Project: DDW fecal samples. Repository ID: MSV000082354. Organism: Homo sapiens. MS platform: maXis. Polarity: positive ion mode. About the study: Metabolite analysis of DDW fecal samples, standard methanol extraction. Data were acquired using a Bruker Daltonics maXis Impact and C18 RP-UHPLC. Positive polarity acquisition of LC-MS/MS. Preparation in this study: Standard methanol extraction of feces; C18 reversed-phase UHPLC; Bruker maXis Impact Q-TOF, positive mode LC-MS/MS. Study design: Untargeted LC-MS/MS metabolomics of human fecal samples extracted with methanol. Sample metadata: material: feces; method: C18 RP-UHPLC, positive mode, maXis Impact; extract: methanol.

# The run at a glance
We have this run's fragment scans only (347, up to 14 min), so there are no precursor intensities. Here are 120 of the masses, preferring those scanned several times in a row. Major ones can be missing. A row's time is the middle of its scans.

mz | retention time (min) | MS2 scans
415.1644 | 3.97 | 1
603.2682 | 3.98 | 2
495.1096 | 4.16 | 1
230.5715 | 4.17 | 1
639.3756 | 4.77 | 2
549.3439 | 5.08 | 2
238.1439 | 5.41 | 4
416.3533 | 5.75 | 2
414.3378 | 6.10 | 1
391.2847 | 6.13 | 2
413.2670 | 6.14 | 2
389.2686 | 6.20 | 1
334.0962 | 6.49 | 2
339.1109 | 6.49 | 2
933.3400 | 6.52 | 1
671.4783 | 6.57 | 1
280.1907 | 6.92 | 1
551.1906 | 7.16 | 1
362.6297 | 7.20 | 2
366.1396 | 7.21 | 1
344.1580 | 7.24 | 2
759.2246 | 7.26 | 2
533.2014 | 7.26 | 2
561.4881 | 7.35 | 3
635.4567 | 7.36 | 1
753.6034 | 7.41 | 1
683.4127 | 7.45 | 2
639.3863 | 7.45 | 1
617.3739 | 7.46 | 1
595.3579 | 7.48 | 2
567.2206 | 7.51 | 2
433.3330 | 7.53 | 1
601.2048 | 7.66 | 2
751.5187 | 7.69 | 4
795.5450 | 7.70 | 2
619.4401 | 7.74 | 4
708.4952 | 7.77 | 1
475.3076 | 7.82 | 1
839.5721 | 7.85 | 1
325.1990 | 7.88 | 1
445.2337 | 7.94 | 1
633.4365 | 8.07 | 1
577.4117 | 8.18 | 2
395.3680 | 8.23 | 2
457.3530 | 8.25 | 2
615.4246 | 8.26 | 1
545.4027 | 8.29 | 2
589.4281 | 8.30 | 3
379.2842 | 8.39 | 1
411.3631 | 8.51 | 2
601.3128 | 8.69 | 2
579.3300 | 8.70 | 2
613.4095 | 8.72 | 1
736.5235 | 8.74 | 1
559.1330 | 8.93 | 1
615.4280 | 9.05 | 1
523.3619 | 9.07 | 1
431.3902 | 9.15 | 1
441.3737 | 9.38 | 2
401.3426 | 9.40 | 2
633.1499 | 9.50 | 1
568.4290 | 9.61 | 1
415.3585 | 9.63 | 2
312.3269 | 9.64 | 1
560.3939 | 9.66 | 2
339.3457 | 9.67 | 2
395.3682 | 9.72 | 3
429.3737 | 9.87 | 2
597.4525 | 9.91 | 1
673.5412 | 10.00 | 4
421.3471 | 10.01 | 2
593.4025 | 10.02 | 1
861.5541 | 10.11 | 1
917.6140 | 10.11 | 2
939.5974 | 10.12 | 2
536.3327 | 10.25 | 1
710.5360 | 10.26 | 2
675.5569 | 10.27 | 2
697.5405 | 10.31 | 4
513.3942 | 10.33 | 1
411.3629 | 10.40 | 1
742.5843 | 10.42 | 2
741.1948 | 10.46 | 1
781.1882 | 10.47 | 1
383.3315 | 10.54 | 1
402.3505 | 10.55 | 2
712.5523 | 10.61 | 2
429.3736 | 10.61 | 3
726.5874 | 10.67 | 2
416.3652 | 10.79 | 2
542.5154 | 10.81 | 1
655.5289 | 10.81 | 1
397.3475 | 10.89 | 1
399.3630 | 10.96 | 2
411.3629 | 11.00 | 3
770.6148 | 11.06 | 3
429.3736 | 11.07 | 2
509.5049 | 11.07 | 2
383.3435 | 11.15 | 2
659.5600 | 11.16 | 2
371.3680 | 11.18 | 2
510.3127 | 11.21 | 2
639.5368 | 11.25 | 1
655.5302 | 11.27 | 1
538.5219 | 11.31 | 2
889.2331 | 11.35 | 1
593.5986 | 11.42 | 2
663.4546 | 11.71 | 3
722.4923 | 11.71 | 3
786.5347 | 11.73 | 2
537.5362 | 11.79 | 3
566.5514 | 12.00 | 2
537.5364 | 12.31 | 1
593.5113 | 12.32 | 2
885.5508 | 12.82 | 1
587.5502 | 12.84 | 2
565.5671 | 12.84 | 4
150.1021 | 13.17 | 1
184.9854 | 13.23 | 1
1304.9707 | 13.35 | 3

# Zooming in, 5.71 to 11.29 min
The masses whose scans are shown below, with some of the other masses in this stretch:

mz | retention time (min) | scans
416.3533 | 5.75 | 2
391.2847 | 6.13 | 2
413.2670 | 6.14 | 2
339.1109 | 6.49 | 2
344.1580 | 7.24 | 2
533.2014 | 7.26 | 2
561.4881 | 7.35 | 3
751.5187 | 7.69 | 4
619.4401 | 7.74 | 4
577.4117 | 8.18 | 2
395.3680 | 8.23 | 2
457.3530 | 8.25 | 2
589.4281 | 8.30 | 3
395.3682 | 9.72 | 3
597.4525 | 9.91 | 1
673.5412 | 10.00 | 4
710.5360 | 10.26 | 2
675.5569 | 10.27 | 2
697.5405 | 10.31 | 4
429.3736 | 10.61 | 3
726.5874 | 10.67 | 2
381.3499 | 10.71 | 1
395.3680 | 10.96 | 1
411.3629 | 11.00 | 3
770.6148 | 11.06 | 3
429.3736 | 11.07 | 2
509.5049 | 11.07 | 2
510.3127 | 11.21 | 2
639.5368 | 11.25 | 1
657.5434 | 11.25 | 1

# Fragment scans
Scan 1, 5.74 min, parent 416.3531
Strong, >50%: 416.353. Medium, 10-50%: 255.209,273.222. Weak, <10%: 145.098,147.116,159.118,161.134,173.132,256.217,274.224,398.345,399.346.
Ion formula probably C27H46NO2+. The call may need more than this one scan.

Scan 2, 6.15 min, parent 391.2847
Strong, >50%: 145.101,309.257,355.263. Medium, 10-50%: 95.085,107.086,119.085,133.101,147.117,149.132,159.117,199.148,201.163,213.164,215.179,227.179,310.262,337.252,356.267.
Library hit: 12-Ketolithocholic acid; C24H38O4; [M+H]+; CC(CCC(=O)O)C1CCC2C3CCC4CC(O)CCC4(C)C3CC(=O)C12C. (Lipids and lipid-like molecules > Steroids and steroid derivatives).
Annotated peaks: 355.263 = C24H35O2+; 337.252 = C24H33O+; 309.257 = C23H33+; 227.179 = C17H23+; 215.179 = C16H23+; 213.164 = C16H21+; 199.148 = C15H19+; 159.117 = C12H15+; 149.132 = C11H17+; 147.117 = C11H15+; 145.101 = C11H13+; 133.101 = C10H13+; 119.085 = C9H11+; 107.086 = C8H11+; 95.085 = C7H11+

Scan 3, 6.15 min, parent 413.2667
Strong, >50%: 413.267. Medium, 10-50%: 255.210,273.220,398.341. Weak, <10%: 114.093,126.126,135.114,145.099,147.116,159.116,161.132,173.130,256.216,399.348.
Elutes with scan 2, and the two masses fit one molecule, C24H38O4, as [M+H]+ there and [M+Na]+ here. The ion is then C24H38NaO4+.
Annotated peaks: 413.267 = C24H38NaO4+ (precursor); 273.220 = C17H30NaO+; 255.210 = C19H27+; 161.132 = C12H17+; 159.116 = C12H15+; 147.116 = C11H15+
Candidates for C24H38O4 [M+Na]+, with the chance of each: 3a,7k-chenodeoxy-cholic-acid, CC(CCC(=O)O)C1CCC2C3C(=O)CC4CC(O)CCC4(C)C3CCC12C 0.38; 12-Ketolithocholic acid, CC(CCC(=O)O)C1CCC2C3CCC4CC(O)CCC4(C)C3CC(=O)C12C 0.08; 12alpha-hydroxy-3-oxo-5beta-cholan-24-oate, CC(CCC(=O)O)C1CCC2C3CCC4CC(=O)CCC4(C)C3CC(O)C12C 0.06; 3alpha,7beta-Dihydroxy-5beta-chol-22-en-24-oic Acid, CC(C=CC(=O)O)C1CCC2C3C(O)CC4CC(O)CCC4(C)C3CCC12C 0.03; something else 0.45

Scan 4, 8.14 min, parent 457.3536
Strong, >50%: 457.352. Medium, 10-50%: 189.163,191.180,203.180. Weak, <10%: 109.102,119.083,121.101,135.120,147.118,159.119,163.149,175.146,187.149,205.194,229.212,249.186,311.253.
By mass alone: 121.101 C9H13+, 109.102 C8H13+.

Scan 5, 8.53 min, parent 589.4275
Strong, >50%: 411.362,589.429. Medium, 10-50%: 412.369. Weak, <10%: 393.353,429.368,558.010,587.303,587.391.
Formula candidates: C39H57O4+ 0.25.

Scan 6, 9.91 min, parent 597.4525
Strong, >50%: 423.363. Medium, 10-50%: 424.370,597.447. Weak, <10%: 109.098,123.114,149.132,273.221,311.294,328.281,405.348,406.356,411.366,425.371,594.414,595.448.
C38H61O5+; most likely C38H60O5 as [M+H]+. No structure assigned. Class: Prenol lipids.
Annotated peaks: 597.447 = C38H61O5+ (precursor); 424.370 = C30H48O+•; 423.363 = C30H47O+; 311.294 = C20H39O2+; 273.221 = C19H29O+; 149.132 = C11H17+
Candidates for C38H60O5 [M+H]+, with the chance of each: C=C(C)C1CCC2(C=O)CCC3(C)C(CCC4C5(C)CCC(OC(=O)CC(C)(C)CC(=O)OC)C(C)(C)C5CCC43C)C12 0.19; C=C(C)C1CCC2(CC=O)CCC3(C)C(CCC4C5(C)CCC(OC(=O)CC(C)(C)CC(=O)O)C(C)(C)C5CCC43C)C12 0.03; something else 0.78

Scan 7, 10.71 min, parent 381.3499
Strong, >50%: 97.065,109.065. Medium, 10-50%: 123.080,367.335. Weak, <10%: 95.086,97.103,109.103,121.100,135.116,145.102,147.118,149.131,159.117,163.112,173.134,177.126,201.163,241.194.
By mass alone: 159.117 C12H15+, 147.118 C11H15+, 145.102 C11H13+, 109.065 C7H9O+, 97.065 C6H9O+, 95.086 C7H11+. Formula candidates: C23H45N2O2+ 0.14.

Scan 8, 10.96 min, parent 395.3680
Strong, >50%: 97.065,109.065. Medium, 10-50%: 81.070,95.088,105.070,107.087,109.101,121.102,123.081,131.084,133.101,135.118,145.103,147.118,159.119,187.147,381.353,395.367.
By mass alone: 133.101 C10H13+, 123.081 C8H11O+, 109.101 C8H13+, 109.065 C7H9O+, 105.070 C8H9+, 97.065 C6H9O+, 81.070 C6H9+.

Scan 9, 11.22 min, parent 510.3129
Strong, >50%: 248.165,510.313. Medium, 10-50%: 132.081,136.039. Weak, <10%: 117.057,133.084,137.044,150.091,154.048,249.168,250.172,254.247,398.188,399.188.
Likely Cyasorb, CCCCCCCCOc1ccc(-c2nc(-c3ccc(C)cc3C)nc(-c3ccc(C)cc3C)n2)c(O)c1 (C33H39N3O2, [M+H]+). Class: Phenol ethers.
Annotated peaks: 510.313 = C33H40N3O2+ (precursor); 248.165 = C15H22NO2+; 136.039 = C7H6NO2+; 132.081 = C9H10N+
Candidates for C33H39N3O2 [M+H]+, with the chance of each: Cyasorb, CCCCCCCCOc1ccc(-c2nc(-c3ccc(C)cc3C)nc(-c3ccc(C)cc3C)n2)c(O)c1 0.81; CCCCC(CC)COc1ccc(-c2nc(-c3ccc(C)cc3C)nc(-c3ccc(C)cc3C)n2)c(O)c1 0.03; something else 0.16

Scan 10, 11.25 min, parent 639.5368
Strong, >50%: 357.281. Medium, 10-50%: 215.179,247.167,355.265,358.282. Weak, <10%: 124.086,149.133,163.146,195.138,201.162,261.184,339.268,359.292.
Ion formula probably C42H71O4+. Class: Steroids and steroid derivatives.
Annotated peaks: 357.281 = C24H37O2+; 339.268 = C24H35O+; 261.184 = C17H25O2+; 215.179 = C16H23+; 195.138 = C12H19O2+; 149.133 = C11H17+

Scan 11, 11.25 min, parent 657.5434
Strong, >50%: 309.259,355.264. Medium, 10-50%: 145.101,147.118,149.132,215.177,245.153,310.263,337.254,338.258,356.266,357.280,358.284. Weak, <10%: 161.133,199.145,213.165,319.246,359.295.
C42H73O5+; most likely C42H72O5 as [M+H]+. No structure assigned.
Annotated peaks: 359.295 = C24H39O2+; 357.280 = C24H37O2+; 355.264 = C24H35O2+; 337.254 = C24H33O+; 245.153 = C16H21O2+; 161.133 = C12H17+; 149.132 = C11H17+; 145.101 = C11H13+
Candidates for C42H72O5 [M+H]+, with the chance of each: CCCCCCCCCCCCCCCCCC(=O)OC1CCC2(C)C(CCC3C2CC(=O)C2(C)C(C(C)CCC(=O)O)CCC32)C1 (in silico) 0.15; CCCCCCC(O)CC=CCCCCCCCCOC(=O)CCC(C)C1CCC2C3CCC4CC(O)CCC4(C)C3CC(=O)C12C (in silico) 0.03; something else 0.82

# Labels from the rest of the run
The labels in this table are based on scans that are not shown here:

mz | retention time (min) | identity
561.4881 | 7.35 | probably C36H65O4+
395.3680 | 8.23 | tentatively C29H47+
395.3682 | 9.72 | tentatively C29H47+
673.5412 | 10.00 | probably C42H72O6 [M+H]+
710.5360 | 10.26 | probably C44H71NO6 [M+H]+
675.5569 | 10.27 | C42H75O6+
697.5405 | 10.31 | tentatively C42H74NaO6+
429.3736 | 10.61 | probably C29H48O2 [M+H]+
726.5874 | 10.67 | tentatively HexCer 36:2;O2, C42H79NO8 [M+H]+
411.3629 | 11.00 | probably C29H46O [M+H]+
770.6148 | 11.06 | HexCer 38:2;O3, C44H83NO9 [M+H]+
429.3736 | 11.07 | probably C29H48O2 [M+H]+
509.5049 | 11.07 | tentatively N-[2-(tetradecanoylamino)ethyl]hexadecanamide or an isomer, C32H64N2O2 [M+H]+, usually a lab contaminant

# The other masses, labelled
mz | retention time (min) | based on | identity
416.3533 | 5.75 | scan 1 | tentatively C27H46NO2+
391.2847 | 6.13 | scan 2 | putatively 12-Ketolithocholic acid, C24H38O4 [M+H]+
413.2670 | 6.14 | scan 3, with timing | probably [M+Na]+ of the molecule that gives 391.2847 (putatively 12-Ketolithocholic acid)
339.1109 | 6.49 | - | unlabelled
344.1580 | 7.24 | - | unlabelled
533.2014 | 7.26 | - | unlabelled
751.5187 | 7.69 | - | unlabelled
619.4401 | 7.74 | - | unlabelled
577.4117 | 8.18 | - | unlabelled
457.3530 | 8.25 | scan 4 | unlabelled
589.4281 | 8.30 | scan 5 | unlabelled
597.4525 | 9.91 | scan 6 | probably C38H60O5 [M+H]+
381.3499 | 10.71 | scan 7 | unlabelled
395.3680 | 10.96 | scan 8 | unlabelled
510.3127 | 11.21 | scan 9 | likely Cyasorb, C33H39N3O2 [M+H]+, usually a lab contaminant
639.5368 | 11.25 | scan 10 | tentatively C42H71O4+
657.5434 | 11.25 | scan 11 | probably C42H72O5 [M+H]+

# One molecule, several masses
- At 6.13 min, 2 masses probably come from one molecule, putatively 12-Ketolithocholic acid (C24H38O4): 391.2847 [M+H]+ and 413.2670 [M+Na]+.